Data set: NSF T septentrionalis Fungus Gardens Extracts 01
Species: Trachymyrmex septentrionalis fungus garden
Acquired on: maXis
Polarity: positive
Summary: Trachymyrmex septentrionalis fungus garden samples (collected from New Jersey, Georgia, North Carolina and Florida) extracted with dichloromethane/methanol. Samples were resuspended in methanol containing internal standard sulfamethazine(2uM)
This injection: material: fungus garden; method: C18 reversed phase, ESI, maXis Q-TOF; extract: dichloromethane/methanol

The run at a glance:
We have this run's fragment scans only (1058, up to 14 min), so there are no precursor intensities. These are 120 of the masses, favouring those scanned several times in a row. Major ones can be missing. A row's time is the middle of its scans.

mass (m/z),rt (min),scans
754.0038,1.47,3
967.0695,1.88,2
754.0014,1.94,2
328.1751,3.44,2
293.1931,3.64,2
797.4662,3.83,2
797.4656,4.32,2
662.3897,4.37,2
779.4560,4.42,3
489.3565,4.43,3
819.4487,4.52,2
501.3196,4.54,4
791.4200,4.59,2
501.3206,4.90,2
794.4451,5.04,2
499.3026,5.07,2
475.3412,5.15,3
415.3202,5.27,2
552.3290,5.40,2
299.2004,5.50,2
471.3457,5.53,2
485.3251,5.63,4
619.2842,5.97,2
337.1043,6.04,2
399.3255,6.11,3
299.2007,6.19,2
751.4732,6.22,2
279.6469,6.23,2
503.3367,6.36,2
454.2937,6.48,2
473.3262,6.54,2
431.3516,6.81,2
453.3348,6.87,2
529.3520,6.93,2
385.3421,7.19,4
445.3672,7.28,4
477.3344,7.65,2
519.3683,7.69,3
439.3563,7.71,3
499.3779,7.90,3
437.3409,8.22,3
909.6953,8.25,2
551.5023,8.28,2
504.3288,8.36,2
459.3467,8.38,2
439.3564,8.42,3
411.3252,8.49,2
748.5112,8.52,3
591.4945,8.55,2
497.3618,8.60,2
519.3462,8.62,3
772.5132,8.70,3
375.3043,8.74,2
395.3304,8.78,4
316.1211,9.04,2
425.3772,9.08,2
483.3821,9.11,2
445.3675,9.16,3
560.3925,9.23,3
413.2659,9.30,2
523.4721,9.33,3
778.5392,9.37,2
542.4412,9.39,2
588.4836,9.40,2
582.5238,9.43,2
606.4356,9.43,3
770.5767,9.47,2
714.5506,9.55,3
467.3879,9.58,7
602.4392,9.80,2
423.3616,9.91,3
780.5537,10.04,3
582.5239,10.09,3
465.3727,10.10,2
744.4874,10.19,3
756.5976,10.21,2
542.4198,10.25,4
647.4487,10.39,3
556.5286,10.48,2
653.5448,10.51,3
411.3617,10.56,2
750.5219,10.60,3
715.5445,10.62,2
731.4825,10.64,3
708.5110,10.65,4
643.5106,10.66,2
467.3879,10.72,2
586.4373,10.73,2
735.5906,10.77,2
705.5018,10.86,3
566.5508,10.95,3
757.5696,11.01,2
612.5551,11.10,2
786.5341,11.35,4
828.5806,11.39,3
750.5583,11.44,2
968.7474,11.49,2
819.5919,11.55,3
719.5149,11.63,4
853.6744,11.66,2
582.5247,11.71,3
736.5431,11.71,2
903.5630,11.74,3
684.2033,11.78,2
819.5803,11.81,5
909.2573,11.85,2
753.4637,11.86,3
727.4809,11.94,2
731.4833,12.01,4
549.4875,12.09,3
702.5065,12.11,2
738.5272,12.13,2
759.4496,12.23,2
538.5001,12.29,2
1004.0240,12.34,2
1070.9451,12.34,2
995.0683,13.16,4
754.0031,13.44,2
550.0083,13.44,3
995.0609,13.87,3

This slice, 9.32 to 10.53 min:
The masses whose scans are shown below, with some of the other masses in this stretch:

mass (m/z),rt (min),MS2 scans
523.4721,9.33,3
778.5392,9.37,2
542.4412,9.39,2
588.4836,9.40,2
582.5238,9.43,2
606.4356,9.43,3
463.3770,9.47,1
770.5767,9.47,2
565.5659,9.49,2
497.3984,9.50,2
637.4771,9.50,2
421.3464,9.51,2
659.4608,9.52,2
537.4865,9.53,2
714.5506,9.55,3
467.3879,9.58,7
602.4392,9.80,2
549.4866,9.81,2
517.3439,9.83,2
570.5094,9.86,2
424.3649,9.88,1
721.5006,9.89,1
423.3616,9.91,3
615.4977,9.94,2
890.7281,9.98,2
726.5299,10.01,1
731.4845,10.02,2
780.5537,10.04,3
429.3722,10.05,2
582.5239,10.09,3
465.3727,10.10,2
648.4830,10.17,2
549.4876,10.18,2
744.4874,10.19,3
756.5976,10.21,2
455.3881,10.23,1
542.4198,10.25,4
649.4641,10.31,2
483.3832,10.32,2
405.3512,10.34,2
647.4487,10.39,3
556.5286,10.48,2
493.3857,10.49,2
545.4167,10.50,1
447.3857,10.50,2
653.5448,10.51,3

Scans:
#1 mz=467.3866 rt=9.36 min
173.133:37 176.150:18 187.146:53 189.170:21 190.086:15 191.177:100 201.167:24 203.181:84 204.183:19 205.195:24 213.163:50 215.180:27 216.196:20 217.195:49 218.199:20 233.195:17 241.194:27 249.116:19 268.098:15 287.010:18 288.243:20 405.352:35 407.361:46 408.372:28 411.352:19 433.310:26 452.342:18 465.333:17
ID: Ion formula C32H51O2+; adduct and structure open. A better scan would help confirm this. Much of the strong signal is not assigned to this ion.

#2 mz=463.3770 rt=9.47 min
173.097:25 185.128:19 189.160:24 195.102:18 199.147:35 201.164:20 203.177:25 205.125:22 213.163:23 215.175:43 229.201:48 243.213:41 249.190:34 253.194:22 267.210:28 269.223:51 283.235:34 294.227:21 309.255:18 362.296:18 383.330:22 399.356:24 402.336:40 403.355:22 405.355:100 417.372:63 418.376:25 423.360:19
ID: Best ion formula, uncertain: C29H51O4+. Much of the strong signal is not assigned to this ion.

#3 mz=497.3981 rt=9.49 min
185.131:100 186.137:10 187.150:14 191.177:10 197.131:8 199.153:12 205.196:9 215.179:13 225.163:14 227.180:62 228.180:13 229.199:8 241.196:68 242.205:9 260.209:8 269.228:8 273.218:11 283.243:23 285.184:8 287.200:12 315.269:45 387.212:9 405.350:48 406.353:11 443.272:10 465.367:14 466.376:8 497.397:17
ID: Ion formula C33H53O3+; adduct and structure open. A better scan would help confirm this.
Fragment ions:
m/z 185.131 C14H17+
m/z 197.131 C15H17+
m/z 215.179 C16H23+
m/z 225.163 C17H21+
m/z 227.180 C17H23+
m/z 283.243 C21H31+
m/z 285.184 C19H25O2+
m/z 287.200 C19H27O2+
m/z 315.269 C22H35O+
m/z 405.350 C30H45+ (C3H8O3 lost)
m/z 497.397 C33H53O3+ (precursor)

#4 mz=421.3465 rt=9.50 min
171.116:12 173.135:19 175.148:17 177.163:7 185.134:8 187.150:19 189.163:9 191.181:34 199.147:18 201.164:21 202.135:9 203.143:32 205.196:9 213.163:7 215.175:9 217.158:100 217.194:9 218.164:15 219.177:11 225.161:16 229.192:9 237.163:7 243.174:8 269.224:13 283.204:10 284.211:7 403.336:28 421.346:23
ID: Ion formula C30H45O+; adduct and structure open.
Fragment ions:
m/z 171.116 C13H15+
m/z 175.148 C13H19+
m/z 177.163 C13H21+
m/z 189.163 C14H21+
m/z 199.147 C15H19+
m/z 201.164 C15H21+
m/z 203.143 C14H19O+
m/z 205.196 C15H25+
m/z 213.163 C16H21+
m/z 217.158 C15H21O+
m/z 237.163 C18H21+
m/z 243.174 C17H23O+
m/z 283.204 C20H27O+
m/z 403.336 C30H43+ (H2O lost)
m/z 421.346 C30H45O+ (precursor)

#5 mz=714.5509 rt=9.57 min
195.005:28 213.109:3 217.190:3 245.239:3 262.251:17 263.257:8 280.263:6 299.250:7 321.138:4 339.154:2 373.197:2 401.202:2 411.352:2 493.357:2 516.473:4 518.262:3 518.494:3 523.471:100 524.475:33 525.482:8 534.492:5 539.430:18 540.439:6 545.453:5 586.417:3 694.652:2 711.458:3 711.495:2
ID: Ion formula C40H76NO9+; adduct and structure open. Likely class: Sphingolipids.
Fragment ions:
m/z 280.263 C18H34NO+
m/z 523.471 C33H63O4+
m/z 539.430 C32H59O6+

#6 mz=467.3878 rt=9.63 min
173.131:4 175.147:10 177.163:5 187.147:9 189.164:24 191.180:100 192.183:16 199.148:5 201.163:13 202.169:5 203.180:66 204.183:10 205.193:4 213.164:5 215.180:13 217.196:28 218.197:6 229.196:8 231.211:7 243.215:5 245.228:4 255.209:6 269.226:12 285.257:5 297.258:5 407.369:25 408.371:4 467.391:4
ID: Ion formula C32H51O2+; adduct and structure open.
Fragment ions:
m/z 177.163 C13H21+
m/z 189.164 C14H21+
m/z 191.180 C14H23+
m/z 199.148 C15H19+
m/z 201.163 C15H21+
m/z 203.180 C15H23+
m/z 213.164 C16H21+
m/z 215.180 C16H23+
m/z 217.196 C16H25+
m/z 231.211 C17H27+
m/z 269.226 C20H29+
m/z 285.257 C21H33+
m/z 297.258 C22H33+
m/z 467.391 C32H51O2+ (precursor)

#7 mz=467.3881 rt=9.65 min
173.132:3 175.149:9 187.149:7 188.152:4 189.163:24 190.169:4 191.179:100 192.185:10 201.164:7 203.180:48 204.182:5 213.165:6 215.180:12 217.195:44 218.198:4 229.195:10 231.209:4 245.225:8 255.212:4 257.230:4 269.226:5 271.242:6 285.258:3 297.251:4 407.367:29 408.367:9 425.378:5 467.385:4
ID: Ion formula C32H51O2+; adduct and structure open.
Fragment ions:
m/z 191.179 C14H23+
m/z 201.164 C15H21+
m/z 203.180 C15H23+
m/z 215.180 C16H23+
m/z 217.195 C16H25+
m/z 229.195 C17H25+
m/z 245.225 C18H29+
m/z 255.212 C19H27+
m/z 269.226 C20H29+
m/z 271.242 C20H31+
m/z 407.367 C30H47+ (C2H4O2 lost)
m/z 425.378 C30H49O+ (C2H2O lost)
m/z 467.385 C32H51O2+ (precursor)

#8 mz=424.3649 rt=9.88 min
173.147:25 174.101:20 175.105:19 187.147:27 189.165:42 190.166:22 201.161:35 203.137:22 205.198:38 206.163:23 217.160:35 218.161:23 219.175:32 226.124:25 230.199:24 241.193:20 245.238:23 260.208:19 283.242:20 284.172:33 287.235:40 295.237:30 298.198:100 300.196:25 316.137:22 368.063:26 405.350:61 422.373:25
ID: Best ion formula, uncertain: C30H47O+. The selected precursor is its M+1 isotope peak.

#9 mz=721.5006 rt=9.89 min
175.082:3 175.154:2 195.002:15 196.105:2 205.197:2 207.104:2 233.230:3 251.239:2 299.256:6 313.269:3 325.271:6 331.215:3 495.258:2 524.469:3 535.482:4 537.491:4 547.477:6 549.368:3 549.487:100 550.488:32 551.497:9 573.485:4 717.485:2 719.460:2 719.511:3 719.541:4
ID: Best ion formula, uncertain: C38H74O10P+.
Fragment ions:
m/z 549.487 C35H65O4+

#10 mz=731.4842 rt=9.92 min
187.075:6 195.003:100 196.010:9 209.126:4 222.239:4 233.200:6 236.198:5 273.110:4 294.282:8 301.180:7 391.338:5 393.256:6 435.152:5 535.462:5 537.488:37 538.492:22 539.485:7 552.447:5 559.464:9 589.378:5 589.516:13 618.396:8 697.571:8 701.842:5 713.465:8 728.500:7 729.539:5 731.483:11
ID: Best ion formula, uncertain: C37H73NaO10P+.
Fragment ions:
m/z 187.075 C12H11O2+
m/z 195.003 C3H9NaO6P+
m/z 301.180 C19H25O3+
m/z 537.488 C34H65O4+
m/z 589.516 C36H70NaO4+
m/z 731.483 C37H73NaO10P+ (precursor)

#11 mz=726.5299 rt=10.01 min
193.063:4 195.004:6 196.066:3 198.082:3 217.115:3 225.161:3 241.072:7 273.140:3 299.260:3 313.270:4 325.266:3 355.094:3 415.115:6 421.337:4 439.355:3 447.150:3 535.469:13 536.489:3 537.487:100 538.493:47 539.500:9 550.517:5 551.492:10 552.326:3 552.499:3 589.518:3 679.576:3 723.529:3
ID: Fragments are those of a phosphatidylglycerol (or its isomer BMP). Mass fits PG 31:0, C37H73O10P, as [M+NH4]+.
Fragment ions:
m/z 241.072 C11H13O6+
m/z 535.469 C34H63O4+
m/z 537.487 C34H65O4+
m/z 550.517 C35H68NO3+

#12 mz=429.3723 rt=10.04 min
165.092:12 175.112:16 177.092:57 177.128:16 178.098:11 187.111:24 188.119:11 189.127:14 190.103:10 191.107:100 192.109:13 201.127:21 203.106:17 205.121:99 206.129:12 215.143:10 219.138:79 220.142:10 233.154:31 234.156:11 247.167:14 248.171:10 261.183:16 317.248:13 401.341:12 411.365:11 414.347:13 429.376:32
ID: Ion formula C29H49O2+; adduct and structure open.
Fragment ions:
m/z 165.092 C10H13O2+
m/z 175.112 C12H15O+
m/z 177.128 C12H17O+
m/z 187.111 C13H15O+
m/z 188.119 C13H16O+•
m/z 189.127 C13H17O+
m/z 191.107 C12H15O2+
m/z 201.127 C14H17O+
m/z 203.106 C13H15O2+
m/z 205.121 C13H17O2+
m/z 215.143 C15H19O+
m/z 219.138 C14H19O2+
m/z 233.154 C15H21O2+
m/z 317.248 C21H33O2+
m/z 401.341 C27H45O2+ (C2H4 lost)
m/z 414.347 C28H46O2+•
m/z 429.376 C29H49O2+ (precursor)

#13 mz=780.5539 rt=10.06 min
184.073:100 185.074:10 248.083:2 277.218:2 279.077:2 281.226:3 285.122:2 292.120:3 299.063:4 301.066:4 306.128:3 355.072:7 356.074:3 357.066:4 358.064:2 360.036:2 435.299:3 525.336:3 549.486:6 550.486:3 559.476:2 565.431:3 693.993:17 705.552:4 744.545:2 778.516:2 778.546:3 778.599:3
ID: phosphatidylcholine; PC 36:5; C44H78NO8P; [M+H]+.
Fragment ions:
m/z 184.073 C5H15NO4P+
m/z 549.486 C35H65O4+

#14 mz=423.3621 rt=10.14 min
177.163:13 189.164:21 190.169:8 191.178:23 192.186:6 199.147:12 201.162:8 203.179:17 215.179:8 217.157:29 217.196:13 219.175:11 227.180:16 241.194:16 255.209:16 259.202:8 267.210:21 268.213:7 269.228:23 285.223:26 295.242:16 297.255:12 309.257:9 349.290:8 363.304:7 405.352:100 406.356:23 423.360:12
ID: Best ion formula, uncertain: C30H47O+.
Fragment ions:
m/z 177.163 C13H21+
m/z 189.164 C14H21+
m/z 191.178 C14H23+
m/z 199.147 C15H19+
m/z 203.179 C15H23+
m/z 215.179 C16H23+
m/z 217.196 C16H25+
m/z 219.175 C15H23O+
m/z 227.180 C17H23+
m/z 241.194 C18H25+
m/z 267.210 C20H27+
m/z 295.242 C22H31+
m/z 309.257 C23H33+
m/z 349.290 C26H37+ (C4H10O lost)
m/z 363.304 C27H39+ (C3H8O lost)
m/z 405.352 C30H45+ (H2O lost)
m/z 423.360 C30H47O+ (precursor)

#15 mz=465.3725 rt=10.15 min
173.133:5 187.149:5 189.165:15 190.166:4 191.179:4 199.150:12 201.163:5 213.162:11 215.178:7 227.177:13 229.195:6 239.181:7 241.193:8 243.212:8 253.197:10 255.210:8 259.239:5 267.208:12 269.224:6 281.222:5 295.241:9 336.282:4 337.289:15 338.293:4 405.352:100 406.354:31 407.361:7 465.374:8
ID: Best ion formula, uncertain: C32H49O2+. A better scan would help confirm this.
Fragment ions:
m/z 173.133 C13H17+
m/z 187.149 C14H19+
m/z 191.179 C14H23+
m/z 201.163 C15H21+
m/z 229.195 C17H25+
m/z 255.210 C19H27+
m/z 295.241 C22H31+
m/z 337.289 C25H37+
m/z 405.352 C30H45+ (C2H4O2 lost)
m/z 465.374 C32H49O2+ (precursor)

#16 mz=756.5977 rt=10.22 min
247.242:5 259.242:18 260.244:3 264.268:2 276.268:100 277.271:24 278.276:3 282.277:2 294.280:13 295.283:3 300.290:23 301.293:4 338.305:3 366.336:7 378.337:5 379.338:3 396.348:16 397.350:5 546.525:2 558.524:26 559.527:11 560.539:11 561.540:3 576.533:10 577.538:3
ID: Ion C43H82NO9+, likely [M+H]+ of C43H81NO9; structure open.
Fragment ions:
m/z 247.242 C18H31+
m/z 259.242 C19H31+
m/z 276.268 C19H34N+
m/z 294.280 C19H36NO+
m/z 300.290 C18H38NO2+
m/z 366.336 C23H44NO2+
m/z 378.337 C24H44NO2+
m/z 396.348 C24H46NO3+
m/z 558.524 C37H68NO2+
m/z 560.539 C37H70NO2+
m/z 576.533 C37H70NO3+

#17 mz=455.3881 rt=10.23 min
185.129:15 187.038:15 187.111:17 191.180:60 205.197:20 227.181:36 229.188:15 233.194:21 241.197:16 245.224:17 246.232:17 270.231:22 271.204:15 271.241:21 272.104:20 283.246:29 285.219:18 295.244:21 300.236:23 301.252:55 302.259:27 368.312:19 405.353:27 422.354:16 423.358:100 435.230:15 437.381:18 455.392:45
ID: Ion C31H51O2+, likely [M+H]+ of C31H50O2; structure open.

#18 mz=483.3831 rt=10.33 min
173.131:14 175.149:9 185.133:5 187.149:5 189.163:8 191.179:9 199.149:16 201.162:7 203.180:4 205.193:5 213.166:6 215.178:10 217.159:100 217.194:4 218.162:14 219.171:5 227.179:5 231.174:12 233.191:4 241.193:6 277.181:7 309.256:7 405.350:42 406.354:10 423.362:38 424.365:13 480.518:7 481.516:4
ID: Ion C32H51O3+, likely [M+H]+ of C32H50O3; structure open.
Fragment ions:
m/z 185.133 C14H17+
m/z 189.163 C14H21+
m/z 191.179 C14H23+
m/z 203.180 C15H23+
m/z 217.159 C15H21O+
m/z 227.179 C17H23+
m/z 231.174 C16H23O+
m/z 309.256 C23H33+
m/z 405.350 C30H45+ (C2H6O3 lost)
m/z 423.362 C30H47O+ (C2H4O2 lost)

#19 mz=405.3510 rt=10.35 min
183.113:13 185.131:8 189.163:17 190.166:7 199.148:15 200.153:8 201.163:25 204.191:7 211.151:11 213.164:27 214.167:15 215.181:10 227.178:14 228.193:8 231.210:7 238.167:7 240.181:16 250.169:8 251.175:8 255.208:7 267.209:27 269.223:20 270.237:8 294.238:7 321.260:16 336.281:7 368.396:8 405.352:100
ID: Best ion formula, uncertain: C30H45+.

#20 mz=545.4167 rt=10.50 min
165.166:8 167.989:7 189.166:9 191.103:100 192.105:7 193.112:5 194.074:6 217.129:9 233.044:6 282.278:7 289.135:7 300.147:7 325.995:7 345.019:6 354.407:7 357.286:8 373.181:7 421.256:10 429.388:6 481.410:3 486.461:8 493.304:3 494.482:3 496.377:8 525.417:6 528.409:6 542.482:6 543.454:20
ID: Best ion formula, uncertain: C32H58NaO5+. This ion alone may not settle the call.

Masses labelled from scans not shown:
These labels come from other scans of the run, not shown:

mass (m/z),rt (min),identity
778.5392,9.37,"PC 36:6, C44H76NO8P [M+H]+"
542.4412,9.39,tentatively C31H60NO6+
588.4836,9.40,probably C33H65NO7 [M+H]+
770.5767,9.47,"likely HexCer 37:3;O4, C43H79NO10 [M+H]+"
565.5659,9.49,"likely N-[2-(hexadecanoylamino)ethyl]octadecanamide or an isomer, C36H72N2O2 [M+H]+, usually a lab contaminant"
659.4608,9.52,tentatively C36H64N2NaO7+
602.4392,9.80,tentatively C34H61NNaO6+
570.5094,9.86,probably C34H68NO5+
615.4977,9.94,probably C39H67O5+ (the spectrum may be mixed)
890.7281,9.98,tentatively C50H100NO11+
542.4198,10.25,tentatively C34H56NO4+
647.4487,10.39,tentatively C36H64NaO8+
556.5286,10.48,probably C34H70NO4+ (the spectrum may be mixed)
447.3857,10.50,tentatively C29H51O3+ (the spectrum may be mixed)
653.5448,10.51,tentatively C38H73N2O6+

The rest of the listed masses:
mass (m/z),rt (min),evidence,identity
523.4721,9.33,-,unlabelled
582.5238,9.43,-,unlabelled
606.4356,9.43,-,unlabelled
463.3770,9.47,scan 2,tentatively C29H51O4+ (the spectrum may be mixed)
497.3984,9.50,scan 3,probably C33H53O3+
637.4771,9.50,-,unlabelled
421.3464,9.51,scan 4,C30H45O+
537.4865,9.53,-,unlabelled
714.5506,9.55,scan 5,C40H76NO9+
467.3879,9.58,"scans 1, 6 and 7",probably C32H51O2+ (the spectrum may be mixed)
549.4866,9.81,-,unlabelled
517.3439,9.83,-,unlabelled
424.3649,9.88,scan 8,perhaps an isotope peak of C30H47O+
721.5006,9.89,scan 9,tentatively C38H74O10P+
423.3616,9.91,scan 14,tentatively C30H47O+
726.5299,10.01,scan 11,"PG 31:0 or its isomer BMP, C37H73O10P [M+NH4]+"
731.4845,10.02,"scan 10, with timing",probably [M+Na]+ of the molecule that gives 726.5299 (PG 31:0 or its isomer BMP)
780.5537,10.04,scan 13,"PC 36:5, C44H78NO8P [M+H]+"
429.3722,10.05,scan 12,C29H49O2+
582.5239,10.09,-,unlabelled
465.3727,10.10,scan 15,tentatively C32H49O2+
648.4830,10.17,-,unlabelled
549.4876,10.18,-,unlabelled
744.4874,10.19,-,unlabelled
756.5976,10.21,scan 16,probably C43H81NO9 [M+H]+
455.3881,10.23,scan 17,probably C31H50O2 [M+H]+
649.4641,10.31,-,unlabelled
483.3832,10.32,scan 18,probably C32H50O3 [M+H]+
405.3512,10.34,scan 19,tentatively C30H45+
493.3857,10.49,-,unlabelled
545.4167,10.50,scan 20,tentatively C32H58NaO5+

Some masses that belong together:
- At 10.01 min, 2 masses probably come from one molecule, PG 31:0 or its isomer BMP (C37H73O10P): 726.5299 [M+NH4]+ and 731.4845 [M+Na]+.